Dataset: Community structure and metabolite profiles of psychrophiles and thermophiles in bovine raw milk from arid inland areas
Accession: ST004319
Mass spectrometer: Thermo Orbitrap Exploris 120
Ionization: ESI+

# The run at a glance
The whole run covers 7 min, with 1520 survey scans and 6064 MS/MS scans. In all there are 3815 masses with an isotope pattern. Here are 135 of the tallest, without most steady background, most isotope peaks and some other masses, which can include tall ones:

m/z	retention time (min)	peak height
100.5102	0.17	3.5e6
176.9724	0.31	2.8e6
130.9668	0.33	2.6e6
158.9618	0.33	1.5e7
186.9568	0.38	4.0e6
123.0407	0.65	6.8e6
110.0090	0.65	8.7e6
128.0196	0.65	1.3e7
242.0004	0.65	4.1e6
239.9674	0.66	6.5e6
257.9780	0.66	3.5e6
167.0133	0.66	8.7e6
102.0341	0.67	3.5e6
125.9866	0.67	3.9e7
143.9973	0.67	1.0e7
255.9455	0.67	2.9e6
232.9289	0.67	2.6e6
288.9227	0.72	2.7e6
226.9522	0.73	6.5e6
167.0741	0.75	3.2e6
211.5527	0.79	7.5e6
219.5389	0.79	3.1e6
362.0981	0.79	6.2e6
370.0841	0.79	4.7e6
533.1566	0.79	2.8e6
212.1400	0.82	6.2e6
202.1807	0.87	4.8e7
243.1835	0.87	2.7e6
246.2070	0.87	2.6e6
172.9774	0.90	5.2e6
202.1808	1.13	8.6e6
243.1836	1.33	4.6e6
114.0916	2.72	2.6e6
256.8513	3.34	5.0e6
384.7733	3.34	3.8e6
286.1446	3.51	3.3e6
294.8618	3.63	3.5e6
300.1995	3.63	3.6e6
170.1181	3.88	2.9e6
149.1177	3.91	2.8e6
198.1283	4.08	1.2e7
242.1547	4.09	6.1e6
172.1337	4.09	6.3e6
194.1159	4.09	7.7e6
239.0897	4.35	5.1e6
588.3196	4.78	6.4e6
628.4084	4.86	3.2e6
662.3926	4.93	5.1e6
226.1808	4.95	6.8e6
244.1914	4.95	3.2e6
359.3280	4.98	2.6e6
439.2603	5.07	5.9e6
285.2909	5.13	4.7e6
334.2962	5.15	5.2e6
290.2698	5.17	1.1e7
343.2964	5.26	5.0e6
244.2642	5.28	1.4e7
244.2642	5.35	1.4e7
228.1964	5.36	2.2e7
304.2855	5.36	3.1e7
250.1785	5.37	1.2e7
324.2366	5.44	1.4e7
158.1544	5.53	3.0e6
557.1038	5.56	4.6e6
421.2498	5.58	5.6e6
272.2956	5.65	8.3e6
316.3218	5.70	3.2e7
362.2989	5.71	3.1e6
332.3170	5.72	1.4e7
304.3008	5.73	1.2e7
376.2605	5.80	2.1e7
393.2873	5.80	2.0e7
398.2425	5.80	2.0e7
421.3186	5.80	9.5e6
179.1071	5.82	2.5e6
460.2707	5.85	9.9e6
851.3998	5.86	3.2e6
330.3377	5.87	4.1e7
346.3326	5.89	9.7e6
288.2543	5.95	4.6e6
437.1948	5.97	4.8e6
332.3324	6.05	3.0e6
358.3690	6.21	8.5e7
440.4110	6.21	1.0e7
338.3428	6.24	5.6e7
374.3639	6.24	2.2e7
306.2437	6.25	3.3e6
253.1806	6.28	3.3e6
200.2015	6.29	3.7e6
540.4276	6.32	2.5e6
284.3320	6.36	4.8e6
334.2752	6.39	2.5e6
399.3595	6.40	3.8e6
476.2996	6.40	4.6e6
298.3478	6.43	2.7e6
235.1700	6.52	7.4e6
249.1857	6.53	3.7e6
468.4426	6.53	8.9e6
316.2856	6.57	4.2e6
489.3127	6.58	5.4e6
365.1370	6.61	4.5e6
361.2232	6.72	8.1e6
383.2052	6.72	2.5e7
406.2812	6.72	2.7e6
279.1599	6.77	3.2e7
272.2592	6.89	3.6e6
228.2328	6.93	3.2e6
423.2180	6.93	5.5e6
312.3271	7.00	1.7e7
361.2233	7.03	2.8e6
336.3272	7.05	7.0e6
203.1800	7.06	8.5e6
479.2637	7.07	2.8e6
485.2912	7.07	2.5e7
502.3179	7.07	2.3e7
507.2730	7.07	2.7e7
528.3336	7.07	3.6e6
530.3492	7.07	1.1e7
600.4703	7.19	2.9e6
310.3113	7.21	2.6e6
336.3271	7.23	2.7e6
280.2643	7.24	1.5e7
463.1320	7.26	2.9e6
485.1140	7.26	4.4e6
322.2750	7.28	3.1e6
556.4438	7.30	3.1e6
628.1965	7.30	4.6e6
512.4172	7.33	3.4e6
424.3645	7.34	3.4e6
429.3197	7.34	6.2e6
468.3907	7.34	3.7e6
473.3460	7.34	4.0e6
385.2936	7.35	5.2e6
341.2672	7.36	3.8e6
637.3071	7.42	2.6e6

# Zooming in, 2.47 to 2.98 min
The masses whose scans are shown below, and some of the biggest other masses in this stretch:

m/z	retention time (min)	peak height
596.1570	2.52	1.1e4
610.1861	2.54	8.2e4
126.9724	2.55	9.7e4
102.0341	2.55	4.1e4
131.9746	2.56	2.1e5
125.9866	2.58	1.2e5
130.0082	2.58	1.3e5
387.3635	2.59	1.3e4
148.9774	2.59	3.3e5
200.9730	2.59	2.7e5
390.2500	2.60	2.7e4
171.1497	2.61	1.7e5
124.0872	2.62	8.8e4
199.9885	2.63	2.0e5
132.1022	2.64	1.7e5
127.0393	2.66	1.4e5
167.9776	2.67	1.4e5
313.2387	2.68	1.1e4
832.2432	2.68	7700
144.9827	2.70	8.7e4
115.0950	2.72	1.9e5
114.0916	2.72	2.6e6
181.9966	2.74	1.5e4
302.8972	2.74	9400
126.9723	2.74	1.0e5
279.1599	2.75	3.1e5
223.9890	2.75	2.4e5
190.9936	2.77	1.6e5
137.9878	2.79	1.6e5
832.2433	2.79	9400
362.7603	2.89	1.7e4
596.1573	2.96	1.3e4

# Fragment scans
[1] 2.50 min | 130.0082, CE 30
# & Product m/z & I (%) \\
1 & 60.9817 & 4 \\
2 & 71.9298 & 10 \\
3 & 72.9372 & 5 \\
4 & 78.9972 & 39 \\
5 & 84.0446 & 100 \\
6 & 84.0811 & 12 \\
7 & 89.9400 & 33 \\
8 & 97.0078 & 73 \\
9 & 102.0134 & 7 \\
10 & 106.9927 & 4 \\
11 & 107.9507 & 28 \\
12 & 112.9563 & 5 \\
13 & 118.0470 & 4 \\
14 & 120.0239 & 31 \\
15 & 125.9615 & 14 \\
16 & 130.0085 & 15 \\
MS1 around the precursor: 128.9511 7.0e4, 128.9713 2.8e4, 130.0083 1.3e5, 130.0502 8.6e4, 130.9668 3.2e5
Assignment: Probably not a sample metabolite as such: aluminium adduct ion, AlC3H5NO3+. (p = 0.52) The spectrum may be mixed.

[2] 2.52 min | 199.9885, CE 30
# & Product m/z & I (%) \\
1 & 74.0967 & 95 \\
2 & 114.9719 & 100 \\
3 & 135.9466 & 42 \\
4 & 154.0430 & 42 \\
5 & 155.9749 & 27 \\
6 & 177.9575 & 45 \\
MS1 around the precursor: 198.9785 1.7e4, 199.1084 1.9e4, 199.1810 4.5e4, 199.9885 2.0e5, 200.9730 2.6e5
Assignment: Likely metal adduct ion. (p = 0.54)

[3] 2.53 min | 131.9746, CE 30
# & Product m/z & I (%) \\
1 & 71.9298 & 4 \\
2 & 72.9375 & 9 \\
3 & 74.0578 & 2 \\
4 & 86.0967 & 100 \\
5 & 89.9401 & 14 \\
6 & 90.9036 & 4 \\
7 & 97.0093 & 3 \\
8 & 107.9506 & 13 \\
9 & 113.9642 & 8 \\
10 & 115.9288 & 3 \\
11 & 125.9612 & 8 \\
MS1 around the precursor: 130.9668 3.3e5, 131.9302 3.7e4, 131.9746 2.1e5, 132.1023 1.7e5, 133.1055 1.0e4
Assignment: Probably not a sample metabolite as such: iron adduct ion, FeC2H6NO2+. A better scan would help confirm this. (p = 0.95) The spectrum may be mixed.

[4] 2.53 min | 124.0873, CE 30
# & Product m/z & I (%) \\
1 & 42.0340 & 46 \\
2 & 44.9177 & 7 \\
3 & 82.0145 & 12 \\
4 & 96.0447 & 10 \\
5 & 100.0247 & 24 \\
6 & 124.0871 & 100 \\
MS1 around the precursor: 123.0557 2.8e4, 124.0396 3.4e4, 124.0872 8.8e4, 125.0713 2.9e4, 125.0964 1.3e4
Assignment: Composition C6H10N3+; not identified further.

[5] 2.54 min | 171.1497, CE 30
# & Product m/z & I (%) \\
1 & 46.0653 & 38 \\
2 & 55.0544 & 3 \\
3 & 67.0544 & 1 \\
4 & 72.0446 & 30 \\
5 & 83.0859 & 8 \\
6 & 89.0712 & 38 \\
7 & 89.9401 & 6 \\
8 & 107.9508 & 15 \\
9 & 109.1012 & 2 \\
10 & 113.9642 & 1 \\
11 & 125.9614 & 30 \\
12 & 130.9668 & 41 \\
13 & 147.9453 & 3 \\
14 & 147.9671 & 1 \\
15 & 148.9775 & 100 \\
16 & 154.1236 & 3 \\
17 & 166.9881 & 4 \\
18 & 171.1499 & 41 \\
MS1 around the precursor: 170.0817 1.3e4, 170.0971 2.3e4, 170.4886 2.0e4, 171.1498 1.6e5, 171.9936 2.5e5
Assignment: Ion formula probably C9H19N2O+. Much of the strong signal is not assigned to this ion.

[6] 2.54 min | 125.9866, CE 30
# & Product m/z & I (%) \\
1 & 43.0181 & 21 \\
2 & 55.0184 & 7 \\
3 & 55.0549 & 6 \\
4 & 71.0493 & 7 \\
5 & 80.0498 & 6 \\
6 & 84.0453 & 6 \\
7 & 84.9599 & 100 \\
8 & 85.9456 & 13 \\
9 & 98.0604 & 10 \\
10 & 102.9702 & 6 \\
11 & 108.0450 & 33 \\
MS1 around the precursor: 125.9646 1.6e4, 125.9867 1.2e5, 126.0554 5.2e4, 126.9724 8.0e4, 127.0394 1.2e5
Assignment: Likely inorganic or metal-containing ion. (p = 0.80)

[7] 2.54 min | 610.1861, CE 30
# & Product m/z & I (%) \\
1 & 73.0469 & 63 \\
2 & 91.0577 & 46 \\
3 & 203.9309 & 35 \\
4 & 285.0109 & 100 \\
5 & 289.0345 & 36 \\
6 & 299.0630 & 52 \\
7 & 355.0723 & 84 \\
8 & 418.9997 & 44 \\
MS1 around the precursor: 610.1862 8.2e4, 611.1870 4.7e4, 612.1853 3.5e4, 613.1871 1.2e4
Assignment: Likely siloxane background ion. (p = 0.95)

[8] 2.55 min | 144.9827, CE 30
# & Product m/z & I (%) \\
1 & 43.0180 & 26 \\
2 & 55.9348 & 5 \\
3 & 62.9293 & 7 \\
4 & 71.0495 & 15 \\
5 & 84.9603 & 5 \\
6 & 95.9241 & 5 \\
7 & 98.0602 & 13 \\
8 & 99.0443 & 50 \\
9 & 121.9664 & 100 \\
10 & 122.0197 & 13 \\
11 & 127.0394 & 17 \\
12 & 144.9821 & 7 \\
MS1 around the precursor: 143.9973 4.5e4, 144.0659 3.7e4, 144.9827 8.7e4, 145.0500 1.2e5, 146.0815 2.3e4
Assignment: Likely inorganic or metal-containing ion. A better scan would help confirm this. (p = 0.78) The spectrum may be mixed.

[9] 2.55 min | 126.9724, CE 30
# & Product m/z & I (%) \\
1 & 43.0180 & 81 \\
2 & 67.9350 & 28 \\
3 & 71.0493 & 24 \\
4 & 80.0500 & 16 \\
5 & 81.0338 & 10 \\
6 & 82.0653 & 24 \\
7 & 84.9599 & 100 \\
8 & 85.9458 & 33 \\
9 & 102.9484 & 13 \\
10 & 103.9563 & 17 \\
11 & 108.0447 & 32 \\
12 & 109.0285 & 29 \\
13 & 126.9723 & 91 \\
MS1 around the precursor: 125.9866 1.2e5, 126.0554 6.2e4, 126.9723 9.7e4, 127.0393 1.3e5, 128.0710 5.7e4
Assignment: Likely inorganic or metal-containing ion. (p = 0.80) The spectrum may be mixed.

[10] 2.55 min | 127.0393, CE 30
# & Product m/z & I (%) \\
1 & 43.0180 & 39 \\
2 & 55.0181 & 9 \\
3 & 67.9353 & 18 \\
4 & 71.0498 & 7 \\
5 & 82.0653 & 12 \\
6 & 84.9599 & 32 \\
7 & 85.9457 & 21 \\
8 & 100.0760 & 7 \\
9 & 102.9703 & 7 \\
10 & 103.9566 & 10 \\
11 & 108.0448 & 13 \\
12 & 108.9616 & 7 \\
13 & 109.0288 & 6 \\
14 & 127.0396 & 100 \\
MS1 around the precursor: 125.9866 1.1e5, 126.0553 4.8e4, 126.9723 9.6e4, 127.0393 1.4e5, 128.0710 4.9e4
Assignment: Composition C6H7O3+; not identified further.

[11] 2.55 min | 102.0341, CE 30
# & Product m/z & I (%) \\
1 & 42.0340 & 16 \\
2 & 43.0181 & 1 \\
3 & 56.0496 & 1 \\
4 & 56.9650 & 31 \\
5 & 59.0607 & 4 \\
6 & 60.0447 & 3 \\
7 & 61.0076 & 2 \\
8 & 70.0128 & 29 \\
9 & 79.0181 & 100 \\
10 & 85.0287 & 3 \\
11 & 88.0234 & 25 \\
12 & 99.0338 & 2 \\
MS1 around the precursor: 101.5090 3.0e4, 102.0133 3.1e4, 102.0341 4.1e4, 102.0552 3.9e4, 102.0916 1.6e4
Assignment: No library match. Formula: undetermined. The spectrum may be mixed.

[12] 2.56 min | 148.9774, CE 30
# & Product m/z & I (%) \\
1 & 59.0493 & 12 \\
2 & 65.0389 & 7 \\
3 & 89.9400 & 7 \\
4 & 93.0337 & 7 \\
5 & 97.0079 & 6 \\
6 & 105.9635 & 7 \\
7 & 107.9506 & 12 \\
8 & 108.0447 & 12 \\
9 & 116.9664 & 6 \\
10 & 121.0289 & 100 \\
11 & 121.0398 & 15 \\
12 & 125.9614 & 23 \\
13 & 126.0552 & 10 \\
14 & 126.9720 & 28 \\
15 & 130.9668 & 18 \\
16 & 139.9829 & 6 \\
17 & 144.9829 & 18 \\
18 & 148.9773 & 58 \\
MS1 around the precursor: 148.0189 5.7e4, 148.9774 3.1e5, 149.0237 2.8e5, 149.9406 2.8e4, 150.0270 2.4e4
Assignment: Probably not a sample metabolite as such: iron adduct ion, FeC3H6N2Na+. A better scan would help confirm this. (p = 0.94)

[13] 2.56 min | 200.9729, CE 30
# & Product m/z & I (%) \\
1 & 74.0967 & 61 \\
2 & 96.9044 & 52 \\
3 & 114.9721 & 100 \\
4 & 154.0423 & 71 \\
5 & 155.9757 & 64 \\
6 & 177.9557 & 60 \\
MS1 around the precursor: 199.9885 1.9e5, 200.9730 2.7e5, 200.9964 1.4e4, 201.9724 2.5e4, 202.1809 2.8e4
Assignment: Likely inorganic or metal-containing ion. (p = 0.80)

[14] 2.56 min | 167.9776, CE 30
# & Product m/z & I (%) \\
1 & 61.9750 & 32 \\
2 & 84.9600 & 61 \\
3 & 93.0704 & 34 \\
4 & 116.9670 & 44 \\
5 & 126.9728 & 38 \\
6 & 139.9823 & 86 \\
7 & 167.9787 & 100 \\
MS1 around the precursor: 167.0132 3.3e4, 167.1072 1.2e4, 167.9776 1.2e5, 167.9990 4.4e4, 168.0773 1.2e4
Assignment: Likely inorganic or metal-containing ion. (p = 0.80)

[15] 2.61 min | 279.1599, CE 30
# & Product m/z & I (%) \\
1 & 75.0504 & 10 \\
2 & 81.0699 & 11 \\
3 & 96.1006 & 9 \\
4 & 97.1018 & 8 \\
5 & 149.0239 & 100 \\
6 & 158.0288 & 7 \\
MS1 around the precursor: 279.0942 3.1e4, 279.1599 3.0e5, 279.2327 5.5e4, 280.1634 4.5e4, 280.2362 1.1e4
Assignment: Likely formula C16H22O4 ([M+H]+, ion C16H23O4+). (p = 0.96). Likely class: Benzene and substituted derivatives.
Assigned peaks: 149.0239 = C8H5O3+; 97.1018 = C7H13+; 81.0699 = C6H9+

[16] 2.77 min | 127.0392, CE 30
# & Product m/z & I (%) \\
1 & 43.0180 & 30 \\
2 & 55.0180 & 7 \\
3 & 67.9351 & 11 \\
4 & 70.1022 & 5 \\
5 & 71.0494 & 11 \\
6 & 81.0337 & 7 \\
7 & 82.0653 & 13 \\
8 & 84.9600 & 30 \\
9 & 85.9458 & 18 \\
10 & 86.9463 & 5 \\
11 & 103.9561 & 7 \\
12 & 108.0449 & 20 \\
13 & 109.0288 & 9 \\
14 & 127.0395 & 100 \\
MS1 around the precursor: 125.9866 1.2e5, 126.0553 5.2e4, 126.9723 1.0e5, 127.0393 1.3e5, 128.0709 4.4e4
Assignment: Composition C6H7O3+; not identified further.

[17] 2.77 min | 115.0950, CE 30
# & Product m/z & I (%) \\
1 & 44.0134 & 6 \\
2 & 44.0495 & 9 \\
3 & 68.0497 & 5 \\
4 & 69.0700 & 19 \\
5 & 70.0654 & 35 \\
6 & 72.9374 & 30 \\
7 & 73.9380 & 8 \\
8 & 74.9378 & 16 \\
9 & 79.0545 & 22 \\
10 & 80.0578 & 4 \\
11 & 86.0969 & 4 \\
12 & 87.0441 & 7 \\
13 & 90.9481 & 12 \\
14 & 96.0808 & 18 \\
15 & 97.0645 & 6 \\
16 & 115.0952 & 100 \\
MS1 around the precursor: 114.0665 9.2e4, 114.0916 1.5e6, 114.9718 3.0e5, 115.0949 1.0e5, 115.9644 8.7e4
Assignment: Ion formula probably C6H12NO+. What was isolated is the M+1 isotope of that ion. (p = 0.73) The spectrum may be mixed.

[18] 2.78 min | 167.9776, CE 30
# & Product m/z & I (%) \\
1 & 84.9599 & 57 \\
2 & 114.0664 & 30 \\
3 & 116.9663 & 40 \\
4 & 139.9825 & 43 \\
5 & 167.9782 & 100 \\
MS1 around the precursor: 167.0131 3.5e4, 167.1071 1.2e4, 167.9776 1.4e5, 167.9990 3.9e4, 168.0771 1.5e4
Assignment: Likely inorganic or metal-containing ion. (p = 0.80)

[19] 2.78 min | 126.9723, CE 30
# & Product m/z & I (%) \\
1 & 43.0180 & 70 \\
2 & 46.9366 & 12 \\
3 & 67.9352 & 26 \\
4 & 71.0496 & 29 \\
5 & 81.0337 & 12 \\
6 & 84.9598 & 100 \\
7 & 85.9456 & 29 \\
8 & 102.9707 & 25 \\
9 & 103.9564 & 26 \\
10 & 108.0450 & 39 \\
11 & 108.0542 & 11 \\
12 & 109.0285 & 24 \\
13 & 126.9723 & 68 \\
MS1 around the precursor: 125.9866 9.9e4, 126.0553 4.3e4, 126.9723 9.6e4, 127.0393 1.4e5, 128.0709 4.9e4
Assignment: Likely inorganic or metal-containing ion. (p = 0.80) The spectrum may be mixed.

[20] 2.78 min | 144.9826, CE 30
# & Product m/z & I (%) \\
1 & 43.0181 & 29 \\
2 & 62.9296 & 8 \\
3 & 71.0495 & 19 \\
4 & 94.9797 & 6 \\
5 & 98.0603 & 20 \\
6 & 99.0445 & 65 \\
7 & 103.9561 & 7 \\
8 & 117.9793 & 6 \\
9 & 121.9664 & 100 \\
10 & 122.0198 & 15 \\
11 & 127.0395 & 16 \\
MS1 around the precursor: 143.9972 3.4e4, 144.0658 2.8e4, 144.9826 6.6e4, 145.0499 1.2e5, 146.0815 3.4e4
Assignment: Likely inorganic or metal-containing ion. A better scan would help confirm this. (p = 0.78) The spectrum may be mixed.

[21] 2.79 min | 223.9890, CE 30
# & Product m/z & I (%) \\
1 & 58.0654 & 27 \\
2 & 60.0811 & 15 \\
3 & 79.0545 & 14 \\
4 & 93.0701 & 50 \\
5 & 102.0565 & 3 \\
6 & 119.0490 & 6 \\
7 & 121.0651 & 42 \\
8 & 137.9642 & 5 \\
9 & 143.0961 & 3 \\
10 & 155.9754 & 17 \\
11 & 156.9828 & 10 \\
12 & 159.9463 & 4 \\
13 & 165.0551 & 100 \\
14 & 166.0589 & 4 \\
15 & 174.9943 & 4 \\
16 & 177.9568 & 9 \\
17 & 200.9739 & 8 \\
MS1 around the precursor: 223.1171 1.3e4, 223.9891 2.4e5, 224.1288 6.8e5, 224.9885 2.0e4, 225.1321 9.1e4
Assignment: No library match. Formula: undetermined. The spectrum may be mixed.

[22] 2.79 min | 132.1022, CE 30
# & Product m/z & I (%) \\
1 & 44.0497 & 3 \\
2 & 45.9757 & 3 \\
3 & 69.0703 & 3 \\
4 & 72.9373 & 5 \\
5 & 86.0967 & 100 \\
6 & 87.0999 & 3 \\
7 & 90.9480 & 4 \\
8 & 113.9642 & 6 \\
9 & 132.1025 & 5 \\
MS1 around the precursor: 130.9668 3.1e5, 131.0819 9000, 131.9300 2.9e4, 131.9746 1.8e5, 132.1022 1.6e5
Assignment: [M+H]+ of C6H13NO2; a weak lead is Isoleucine, CCC(C)C(N)C(=O)O or something close to it. (p = 0.61) The spectrum may be mixed.
Assigned peaks: 132.1025 = C6H14NO2+ precursor; 86.0967 = C5H12N+

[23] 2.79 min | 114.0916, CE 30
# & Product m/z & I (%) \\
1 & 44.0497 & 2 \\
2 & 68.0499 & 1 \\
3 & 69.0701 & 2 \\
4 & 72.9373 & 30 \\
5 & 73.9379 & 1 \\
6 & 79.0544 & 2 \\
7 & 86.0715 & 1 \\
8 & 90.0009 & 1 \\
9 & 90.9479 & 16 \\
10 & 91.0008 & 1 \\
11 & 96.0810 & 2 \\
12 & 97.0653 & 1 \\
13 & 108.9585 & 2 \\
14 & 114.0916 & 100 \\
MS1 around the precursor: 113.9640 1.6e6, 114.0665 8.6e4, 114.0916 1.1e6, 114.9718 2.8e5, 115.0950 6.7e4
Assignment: Ion formula probably C6H12NO+. The spectrum may be mixed.

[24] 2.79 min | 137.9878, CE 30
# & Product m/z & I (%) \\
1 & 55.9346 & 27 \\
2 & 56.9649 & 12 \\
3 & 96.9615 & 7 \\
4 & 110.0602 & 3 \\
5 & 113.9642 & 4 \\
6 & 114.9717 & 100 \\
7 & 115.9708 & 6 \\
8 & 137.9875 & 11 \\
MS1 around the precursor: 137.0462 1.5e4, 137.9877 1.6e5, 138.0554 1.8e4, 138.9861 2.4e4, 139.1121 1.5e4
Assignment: Likely inorganic or metal-containing ion. (p = 0.80)

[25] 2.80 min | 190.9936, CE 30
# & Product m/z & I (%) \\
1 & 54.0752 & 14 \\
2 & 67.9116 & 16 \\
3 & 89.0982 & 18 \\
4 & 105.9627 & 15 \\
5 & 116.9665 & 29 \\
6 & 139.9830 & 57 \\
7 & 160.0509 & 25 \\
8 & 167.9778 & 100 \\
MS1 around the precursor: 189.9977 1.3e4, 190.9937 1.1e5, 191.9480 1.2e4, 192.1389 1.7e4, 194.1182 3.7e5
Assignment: Likely inorganic or metal-containing ion. (p = 0.80)

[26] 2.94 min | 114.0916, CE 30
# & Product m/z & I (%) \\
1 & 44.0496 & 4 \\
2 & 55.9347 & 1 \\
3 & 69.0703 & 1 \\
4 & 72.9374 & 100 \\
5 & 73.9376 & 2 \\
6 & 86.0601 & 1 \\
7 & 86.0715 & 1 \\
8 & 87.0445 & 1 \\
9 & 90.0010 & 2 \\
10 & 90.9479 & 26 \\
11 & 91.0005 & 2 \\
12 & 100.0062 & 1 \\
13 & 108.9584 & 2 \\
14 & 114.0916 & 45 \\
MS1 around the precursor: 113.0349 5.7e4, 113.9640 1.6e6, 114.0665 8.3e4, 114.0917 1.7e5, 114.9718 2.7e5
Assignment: Ion formula probably C6H12NO+. Much of the strong signal is not assigned to this ion. The spectrum may be mixed.

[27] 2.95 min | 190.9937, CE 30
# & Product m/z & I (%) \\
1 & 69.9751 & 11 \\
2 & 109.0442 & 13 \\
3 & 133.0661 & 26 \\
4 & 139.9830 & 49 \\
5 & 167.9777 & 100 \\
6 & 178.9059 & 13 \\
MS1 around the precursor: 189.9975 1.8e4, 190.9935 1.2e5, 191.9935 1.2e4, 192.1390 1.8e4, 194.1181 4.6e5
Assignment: Likely inorganic or metal-containing ion. (p = 0.80)

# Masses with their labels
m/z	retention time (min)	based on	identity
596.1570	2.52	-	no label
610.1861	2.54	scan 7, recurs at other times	probably a siloxane background ion (perhaps background, or a peak's tail)
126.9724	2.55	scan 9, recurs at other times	probably an inorganic or metal-containing ion (perhaps background, or a peak's tail)
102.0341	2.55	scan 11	no label
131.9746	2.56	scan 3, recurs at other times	probably an iron adduct ion (perhaps background, or a peak's tail)
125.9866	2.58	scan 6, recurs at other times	probably an inorganic or metal-containing ion (perhaps background, or a peak's tail)
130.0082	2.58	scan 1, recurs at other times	probably an aluminium adduct ion (perhaps background, or a peak's tail)
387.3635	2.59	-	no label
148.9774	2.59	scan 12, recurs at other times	probably an iron adduct ion (perhaps background, or a peak's tail)
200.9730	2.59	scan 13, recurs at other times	probably an inorganic or metal-containing ion (perhaps background, or a peak's tail)
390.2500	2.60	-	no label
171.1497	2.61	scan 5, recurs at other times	tentatively C9H19N2O+ (the spectrum may be mixed) (perhaps background, or a peak's tail)
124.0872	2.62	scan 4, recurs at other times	probably C6H10N3+ (perhaps background, or a peak's tail)
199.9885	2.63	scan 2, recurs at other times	probably a metal adduct ion (perhaps background, or a peak's tail)
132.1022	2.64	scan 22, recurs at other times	tentatively Isoleucine or an isomer, C6H13NO2 [M+H]+ (the spectrum may be mixed) (perhaps background, or a peak's tail)
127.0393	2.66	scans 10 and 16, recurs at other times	probably C6H7O3+ (perhaps background, or a peak's tail)
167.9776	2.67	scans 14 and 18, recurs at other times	probably an inorganic or metal-containing ion (perhaps background, or a peak's tail)
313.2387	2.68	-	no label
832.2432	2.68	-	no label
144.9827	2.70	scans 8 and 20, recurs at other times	probably an inorganic or metal-containing ion (perhaps background, or a peak's tail)
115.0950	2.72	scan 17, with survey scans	probably an isotope peak of 114.0916
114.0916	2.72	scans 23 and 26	tentatively C6H12NO+ (the spectrum may be mixed)
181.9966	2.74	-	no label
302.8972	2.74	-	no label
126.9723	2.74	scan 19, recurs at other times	probably an inorganic or metal-containing ion (perhaps background, or a peak's tail)
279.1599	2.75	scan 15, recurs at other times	probably C16H22O4 [M+H]+ (perhaps background, or a peak's tail)
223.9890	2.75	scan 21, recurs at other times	no label (perhaps background, or a peak's tail)
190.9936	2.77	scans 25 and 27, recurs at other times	probably an inorganic or metal-containing ion (perhaps background, or a peak's tail)
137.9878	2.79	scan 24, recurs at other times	probably an inorganic or metal-containing ion (perhaps background, or a peak's tail)
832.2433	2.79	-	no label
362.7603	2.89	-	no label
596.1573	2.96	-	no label